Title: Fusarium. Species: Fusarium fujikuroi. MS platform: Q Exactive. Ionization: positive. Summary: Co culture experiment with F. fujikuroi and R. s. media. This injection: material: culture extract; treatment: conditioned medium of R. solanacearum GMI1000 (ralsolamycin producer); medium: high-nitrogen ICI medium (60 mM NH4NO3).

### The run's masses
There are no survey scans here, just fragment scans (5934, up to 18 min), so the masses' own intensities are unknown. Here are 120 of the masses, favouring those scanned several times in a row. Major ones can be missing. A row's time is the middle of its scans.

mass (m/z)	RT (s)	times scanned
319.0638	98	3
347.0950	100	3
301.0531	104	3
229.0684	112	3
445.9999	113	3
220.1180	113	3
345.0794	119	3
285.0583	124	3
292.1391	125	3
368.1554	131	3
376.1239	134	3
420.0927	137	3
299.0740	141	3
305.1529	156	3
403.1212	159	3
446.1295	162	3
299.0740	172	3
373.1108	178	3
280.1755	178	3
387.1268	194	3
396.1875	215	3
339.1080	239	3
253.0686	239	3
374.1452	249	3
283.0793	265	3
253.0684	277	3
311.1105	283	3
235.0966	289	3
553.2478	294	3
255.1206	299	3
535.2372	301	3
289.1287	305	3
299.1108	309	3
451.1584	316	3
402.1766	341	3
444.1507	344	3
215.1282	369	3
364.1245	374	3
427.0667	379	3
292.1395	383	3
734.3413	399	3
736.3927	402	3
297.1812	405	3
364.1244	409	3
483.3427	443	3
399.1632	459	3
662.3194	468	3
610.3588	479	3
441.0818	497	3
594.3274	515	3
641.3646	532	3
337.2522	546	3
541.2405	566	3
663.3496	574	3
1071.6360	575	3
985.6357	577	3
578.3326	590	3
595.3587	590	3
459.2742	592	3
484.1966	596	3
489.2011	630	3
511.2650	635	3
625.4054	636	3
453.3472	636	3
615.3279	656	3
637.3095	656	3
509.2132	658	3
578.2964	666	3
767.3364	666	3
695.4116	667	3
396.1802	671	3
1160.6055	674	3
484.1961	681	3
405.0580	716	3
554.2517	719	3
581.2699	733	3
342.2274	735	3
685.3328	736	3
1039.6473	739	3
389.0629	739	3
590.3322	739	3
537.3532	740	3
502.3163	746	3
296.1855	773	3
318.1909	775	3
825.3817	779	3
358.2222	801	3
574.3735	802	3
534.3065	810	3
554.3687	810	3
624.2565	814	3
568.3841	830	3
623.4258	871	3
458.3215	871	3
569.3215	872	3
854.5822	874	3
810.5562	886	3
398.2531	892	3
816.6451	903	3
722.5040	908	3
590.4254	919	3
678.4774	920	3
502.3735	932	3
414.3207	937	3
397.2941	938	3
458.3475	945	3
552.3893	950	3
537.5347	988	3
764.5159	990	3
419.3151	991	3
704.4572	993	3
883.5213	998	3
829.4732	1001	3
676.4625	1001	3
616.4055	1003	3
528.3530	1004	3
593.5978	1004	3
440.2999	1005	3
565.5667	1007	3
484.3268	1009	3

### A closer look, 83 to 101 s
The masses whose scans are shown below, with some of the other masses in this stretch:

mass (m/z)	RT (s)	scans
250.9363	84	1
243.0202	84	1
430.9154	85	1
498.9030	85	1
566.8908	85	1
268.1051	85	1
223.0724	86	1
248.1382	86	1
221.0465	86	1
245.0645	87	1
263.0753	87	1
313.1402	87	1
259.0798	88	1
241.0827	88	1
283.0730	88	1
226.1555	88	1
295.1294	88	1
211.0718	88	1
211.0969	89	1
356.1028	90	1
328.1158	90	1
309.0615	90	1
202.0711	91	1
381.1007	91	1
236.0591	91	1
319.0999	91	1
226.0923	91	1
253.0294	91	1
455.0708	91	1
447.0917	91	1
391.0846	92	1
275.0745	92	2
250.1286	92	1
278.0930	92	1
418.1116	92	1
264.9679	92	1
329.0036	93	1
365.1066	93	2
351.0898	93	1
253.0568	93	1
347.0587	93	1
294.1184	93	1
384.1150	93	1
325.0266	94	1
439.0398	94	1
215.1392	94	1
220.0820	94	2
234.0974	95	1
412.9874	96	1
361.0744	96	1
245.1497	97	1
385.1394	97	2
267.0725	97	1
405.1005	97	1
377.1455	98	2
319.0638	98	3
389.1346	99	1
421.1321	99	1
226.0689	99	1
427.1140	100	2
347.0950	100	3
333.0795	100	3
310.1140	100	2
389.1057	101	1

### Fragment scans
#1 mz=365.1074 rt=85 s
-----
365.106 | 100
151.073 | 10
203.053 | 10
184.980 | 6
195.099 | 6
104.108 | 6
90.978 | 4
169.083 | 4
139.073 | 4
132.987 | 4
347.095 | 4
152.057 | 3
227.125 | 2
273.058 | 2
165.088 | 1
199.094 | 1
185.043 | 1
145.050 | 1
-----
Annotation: Fragments with one fitting formula: 104.108 C5H14NO+. Possible markers: 104.108 (choline).

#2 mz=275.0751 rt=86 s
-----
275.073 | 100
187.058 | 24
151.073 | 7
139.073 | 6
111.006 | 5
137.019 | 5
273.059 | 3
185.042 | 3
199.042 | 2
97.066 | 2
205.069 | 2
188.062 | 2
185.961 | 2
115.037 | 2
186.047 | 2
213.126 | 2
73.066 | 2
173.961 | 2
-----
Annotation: Fragments with one fitting formula: 97.066 C6H9O+, 73.066 C4H9O+.

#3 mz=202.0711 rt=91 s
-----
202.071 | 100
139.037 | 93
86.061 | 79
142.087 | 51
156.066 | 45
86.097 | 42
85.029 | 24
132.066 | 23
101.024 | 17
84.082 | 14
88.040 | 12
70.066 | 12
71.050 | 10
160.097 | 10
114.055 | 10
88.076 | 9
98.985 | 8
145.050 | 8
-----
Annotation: Ion C8H12NO5+, likely [M+H]+ of C8H11NO5; structure open.
Candidates for C8H11NO5 [M+H]+, with the chance of each: CC(=O)C(=O)N1CC(O)CC1C(=O)O (in silico) (0.10); none of these (0.90)
Peak assignments: 70.066 C4H8N+; 71.050 C4H7O+; 84.082 C5H10N+; 85.029 C4H5O2+; 86.061 C4H8NO+; 86.097 C5H12N+; 88.040 C3H6NO2+; 88.076 C4H10NO+; 101.024 C4H5O3+; 114.055 C5H8NO2+ (C3H4O3 lost); 132.066 C5H10NO3+ (C3H2O2 lost); 145.050 C6H9O4+ (C2H3NO lost); 156.066 C7H10NO3+ (CH2O2 lost); 202.071 C8H12NO5+ precursor

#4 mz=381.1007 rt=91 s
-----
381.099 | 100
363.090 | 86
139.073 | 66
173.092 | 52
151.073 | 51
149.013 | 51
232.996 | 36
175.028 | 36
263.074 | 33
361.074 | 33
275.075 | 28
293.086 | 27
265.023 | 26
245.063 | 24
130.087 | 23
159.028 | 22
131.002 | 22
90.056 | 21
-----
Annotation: Fragments with one fitting formula: 173.092 C7H13N2O3+, 130.087 C6H12NO2+.

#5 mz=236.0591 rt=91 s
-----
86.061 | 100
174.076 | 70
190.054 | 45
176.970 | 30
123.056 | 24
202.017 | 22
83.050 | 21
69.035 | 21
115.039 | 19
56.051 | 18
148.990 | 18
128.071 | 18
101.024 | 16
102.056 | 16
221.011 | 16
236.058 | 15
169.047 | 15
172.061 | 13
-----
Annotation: Candidate ion formulas, none certain: C8H14NO5S+ 0.78. If right, neutral C8H13NO5S, [M+H]+. If C8H14NO5S+: fragment formulas: 202.017 C7H8NO4S+, 190.054 C7H12NO3S+, 174.076 C7H12NO4+, 172.061 C7H10NO4+, 148.990 C4H5O4S+, 128.071 C6H10NO2+, 115.039 C5H7O3+, 102.056 C4H8NO2+, 101.024 C4H5O3+, 86.061 C4H8NO+, 83.050 C5H7O+, 69.035 C4H5O+, 56.051 C3H6N+. Mass differences fit CH2O2 to 190.054.

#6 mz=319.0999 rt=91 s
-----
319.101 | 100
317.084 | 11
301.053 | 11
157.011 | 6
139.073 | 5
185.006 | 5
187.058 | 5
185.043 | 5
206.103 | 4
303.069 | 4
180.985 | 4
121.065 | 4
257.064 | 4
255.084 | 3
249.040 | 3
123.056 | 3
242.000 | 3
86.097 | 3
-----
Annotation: Mass differences fit C5H8O4 to 187.058. Fragments with one fitting formula: 123.056 C6H7N2O+, 121.065 C8H9O+, 86.097 C5H12N+. Possible markers: 86.097 (leucine or isoleucine immonium).

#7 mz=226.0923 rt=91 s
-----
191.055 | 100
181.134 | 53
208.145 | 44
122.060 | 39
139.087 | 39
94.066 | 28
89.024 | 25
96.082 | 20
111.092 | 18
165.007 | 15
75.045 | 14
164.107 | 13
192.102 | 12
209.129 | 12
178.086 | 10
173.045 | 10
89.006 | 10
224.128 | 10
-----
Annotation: Ion formula C7H16NO7+; adduct and structure open. A better scan would help confirm this.

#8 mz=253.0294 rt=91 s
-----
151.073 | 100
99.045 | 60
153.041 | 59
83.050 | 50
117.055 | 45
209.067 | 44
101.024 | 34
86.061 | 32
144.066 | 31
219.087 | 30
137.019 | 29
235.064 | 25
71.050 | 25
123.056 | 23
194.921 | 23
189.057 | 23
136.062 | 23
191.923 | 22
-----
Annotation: Fragments with one fitting formula: 123.056 C6H7N2O+, 101.024 C4H5O3+, 99.045 C5H7O2+, 83.050 C5H7O+.

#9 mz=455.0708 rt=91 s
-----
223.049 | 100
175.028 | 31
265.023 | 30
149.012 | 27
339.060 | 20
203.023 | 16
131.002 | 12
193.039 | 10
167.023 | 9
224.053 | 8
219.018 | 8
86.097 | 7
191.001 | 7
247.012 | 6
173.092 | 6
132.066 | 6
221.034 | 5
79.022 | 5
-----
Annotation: Fragments with one fitting formula: 173.092 C7H13N2O3+, 132.066 C5H10NO3+, 86.097 C5H12N+.

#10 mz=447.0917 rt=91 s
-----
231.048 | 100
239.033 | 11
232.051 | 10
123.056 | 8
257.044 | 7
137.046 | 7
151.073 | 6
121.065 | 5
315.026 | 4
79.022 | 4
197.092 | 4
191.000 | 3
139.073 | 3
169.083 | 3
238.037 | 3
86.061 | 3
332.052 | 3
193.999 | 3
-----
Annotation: Fragments with one fitting formula: 137.046 C5H5N4O+, 123.056 C6H7N2O+.

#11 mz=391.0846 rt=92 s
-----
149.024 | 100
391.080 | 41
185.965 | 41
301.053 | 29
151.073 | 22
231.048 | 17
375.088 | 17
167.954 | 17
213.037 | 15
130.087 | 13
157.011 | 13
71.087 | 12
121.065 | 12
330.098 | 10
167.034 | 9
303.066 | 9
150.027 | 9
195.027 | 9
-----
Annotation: Fragments with one fitting formula: 130.087 C6H12NO2+, 121.065 C8H9O+.

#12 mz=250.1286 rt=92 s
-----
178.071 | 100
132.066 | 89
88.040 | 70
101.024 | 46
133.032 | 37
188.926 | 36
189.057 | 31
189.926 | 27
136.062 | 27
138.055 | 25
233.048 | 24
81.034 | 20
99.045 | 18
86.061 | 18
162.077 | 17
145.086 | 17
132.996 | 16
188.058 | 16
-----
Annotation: Ion C10H20NO6+, likely [M+H]+ of C10H19NO6; structure open. A better scan would help confirm this.
Candidates for C10H19NO6 [M+H]+, with the chance of each: O=C(O)C1CCCN1CC(O)C(O)C(O)CO (0.22); none of these (0.78)
Peak assignments: 81.034 C5H5O+; 86.061 C4H8NO+; 88.040 C3H6NO2+; 99.045 C5H7O2+; 101.024 C4H5O3+; 132.066 C5H10NO3+; 138.055 C7H8NO2+; 145.086 C7H13O3+; 162.077 C6H12NO4+ (C4H8O2 lost); 178.071 C6H12NO5+ (C4H8O lost)

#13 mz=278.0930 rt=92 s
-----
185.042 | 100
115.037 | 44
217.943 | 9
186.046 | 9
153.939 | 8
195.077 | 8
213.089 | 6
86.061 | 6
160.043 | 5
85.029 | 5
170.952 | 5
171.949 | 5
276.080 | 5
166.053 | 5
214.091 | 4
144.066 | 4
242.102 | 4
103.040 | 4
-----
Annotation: Fragments with one fitting formula: 86.061 C4H8NO+, 85.029 C4H5O2+.

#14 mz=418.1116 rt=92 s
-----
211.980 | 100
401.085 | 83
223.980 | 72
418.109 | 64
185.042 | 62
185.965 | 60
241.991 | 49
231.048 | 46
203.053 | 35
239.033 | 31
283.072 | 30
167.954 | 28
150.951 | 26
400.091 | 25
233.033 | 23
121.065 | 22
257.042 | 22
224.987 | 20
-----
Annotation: Candidate ion formulas, none certain: C16H24N3O6S2+ 0.08. Mass differences fit NH3 to 401.085. Fragments with one fitting formula: 121.065 C8H9O+.

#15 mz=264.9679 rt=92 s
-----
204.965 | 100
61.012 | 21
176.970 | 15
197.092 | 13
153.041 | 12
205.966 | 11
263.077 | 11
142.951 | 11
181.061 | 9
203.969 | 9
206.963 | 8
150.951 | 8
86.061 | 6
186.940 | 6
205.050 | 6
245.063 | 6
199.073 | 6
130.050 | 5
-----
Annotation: Unknown.

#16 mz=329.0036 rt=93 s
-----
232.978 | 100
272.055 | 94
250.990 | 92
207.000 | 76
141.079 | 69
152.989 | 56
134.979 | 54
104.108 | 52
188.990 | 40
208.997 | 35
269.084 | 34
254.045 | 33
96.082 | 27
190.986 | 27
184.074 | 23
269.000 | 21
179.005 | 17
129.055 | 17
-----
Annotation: Fragments with one fitting formula: 104.108 C5H14NO+, 96.082 C6H10N+. Possible markers: 104.108 (choline).

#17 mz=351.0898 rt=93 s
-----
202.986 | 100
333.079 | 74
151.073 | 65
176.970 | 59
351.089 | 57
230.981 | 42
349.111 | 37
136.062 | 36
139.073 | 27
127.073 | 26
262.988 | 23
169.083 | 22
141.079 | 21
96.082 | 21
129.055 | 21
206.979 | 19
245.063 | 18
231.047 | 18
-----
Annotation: Fragments with one fitting formula: 136.062 C5H6N5+, 129.055 C6H9O3+, 96.082 C6H10N+. Possible markers: 136.062 (protonated adenine).

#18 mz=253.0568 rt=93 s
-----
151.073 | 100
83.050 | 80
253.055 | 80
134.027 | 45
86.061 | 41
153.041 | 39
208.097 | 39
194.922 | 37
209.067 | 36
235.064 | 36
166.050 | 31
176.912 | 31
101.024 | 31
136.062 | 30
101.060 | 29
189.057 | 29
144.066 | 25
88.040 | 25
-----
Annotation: Mass differences fit CO2 to 209.067. Fragments with one fitting formula: 144.066 C6H10NO3+, 101.024 C4H5O3+, 88.040 C3H6NO2+.

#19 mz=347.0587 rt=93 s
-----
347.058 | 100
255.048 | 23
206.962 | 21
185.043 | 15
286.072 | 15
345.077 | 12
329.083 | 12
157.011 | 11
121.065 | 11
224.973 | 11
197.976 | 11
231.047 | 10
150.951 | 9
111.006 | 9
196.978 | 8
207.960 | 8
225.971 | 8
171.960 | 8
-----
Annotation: Ion formula C11H16NaO11+; adduct and structure open. A better scan would help confirm this.

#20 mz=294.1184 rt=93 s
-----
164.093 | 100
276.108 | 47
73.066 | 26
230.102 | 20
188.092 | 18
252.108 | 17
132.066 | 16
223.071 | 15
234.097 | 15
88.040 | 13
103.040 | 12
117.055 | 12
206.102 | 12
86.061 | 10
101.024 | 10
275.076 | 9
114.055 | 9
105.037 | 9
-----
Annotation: Ion C11H20NO8+, likely [M+H]+ of C11H19NO8; structure open. Class: Carboxylic acids and derivatives.
Peak assignments: 73.066 C4H9O+; 86.061 C4H8NO+; 88.040 C3H6NO2+; 101.024 C4H5O3+; 103.040 C4H7O3+; 114.055 C5H8NO2+; 117.055 C5H9O3+; 132.066 C5H10NO3+; 164.093 C6H14NO4+; 188.092 C8H14NO4+; 206.102 C8H16NO5+ (C3H4O3 lost); 230.102 C10H16NO5+ (CH2O2 + H2O lost); 234.097 C9H16NO6+ (C2H4O2 lost); 252.108 C9H18NO7+ (C2H2O lost); 276.108 C11H18NO7+ (H2O lost)

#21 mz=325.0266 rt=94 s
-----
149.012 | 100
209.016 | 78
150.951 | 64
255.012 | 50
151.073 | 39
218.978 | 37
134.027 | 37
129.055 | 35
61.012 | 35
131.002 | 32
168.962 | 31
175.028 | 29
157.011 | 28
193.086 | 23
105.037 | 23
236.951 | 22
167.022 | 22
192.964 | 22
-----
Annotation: Unknown.

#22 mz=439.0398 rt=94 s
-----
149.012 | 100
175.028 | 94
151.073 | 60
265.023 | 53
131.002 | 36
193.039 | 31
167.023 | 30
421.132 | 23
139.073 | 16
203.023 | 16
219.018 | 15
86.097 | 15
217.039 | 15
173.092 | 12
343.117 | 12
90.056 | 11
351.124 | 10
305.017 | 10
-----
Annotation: Fragments with one fitting formula: 173.092 C7H13N2O3+, 90.056 C3H8NO2+, 86.097 C5H12N+. Possible markers: 86.097 (leucine or isoleucine immonium).

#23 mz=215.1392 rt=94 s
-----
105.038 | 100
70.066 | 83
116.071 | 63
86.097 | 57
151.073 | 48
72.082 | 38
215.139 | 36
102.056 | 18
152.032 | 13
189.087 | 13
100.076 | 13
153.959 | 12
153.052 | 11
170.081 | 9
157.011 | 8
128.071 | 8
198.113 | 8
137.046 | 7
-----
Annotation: Ion C10H19N2O3+, likely [M+H]+ of C10H18N2O3; structure open. Class: Carboxylic acids and derivatives.
Peak assignments: 70.066 C4H8N+; 72.082 C4H10N+; 86.097 C5H12N+; 100.076 C5H10NO+; 102.056 C4H8NO2+; 116.071 C5H10NO2+ (C5H9NO lost); 128.071 C6H10NO2+ (C4H9NO lost); 170.081 C8H12NO3+ (C2H7N lost); 198.113 C10H16NO3+ (NH3 lost); 215.139 C10H19N2O3+ precursor

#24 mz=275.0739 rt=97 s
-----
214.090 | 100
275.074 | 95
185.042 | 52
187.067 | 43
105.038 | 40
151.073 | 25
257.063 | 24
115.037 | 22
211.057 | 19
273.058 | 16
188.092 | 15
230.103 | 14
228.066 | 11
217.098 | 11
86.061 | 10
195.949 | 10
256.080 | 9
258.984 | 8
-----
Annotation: Ion formula C9H16NaO8+; adduct and structure open. A better scan would help confirm this.

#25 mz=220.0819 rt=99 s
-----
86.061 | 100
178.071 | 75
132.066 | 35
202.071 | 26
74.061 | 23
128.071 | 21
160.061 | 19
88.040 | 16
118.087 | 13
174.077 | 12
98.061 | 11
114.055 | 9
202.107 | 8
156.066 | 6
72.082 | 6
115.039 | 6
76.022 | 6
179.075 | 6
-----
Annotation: Ion C8H14NO6+, likely [M+H]+ of C8H13NO6; structure open. Class: Carboxylic acids and derivatives.
Peak assignments: 72.082 C4H10N+; 74.061 C3H8NO+; 86.061 C4H8NO+; 88.040 C3H6NO2+; 98.061 C5H8NO+; 114.055 C5H8NO2+; 115.039 C5H7O3+; 118.087 C5H12NO2+; 128.071 C6H10NO2+ (C2H4O4 lost); 132.066 C5H10NO3+ (C3H4O3 lost); 156.066 C7H10NO3+ (CH2O2 + H2O lost); 160.061 C6H10NO4+ (C2H4O2 lost); 174.077 C7H12NO4+ (CH2O2 lost); 178.071 C6H12NO5+ (C2H2O lost); 202.071 C8H12NO5+ (H2O lost)

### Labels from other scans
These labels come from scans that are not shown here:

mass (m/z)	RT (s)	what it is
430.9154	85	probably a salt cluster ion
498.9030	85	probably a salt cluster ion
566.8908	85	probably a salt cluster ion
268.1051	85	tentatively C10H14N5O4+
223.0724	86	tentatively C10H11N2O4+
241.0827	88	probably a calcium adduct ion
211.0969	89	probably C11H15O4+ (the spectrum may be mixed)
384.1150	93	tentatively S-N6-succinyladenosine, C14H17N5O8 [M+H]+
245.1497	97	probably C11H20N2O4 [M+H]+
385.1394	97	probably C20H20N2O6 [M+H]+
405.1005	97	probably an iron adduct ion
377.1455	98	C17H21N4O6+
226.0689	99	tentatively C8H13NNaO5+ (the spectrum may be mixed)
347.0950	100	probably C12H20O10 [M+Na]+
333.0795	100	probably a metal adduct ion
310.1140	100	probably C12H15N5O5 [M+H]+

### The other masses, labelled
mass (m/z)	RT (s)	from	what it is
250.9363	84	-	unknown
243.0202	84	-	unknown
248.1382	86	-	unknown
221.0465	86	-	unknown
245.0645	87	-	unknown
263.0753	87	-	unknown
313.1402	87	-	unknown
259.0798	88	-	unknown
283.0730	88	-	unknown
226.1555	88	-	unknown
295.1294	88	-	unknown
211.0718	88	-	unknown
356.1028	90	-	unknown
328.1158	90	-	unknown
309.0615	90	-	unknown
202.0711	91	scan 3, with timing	probably [M+H-H2O]+ of the molecule that gives 220.0820 (C8H13NO6)
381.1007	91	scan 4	unknown
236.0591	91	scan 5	unknown
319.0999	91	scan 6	unknown
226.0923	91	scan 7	probably C7H16NO7+
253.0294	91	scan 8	unknown
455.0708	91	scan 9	unknown
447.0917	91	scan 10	unknown
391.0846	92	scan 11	unknown
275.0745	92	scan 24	probably C9H16NaO8+
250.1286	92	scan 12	probably C10H19NO6 [M+H]+
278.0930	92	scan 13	unknown
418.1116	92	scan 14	unknown
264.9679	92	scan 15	unknown
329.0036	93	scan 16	unknown
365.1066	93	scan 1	unknown
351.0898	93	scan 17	unknown
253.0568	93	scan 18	unknown
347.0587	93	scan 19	probably C11H16NaO11+
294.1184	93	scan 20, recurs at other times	probably C11H19NO8 [M+H]+ (perhaps background, or a peak's tail)
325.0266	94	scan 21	unknown
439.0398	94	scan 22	unknown
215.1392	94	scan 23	probably C10H18N2O3 [M+H]+
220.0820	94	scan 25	probably C8H13NO6 [M+H]+
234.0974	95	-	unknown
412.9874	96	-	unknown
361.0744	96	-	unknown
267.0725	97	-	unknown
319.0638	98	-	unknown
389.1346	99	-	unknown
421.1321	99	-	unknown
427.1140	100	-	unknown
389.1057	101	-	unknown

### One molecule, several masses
- At 94 s, 2 masses probably come from one molecule, C8H13NO6: 220.0820 [M+H]+ and 202.0711 [M+H-H2O]+.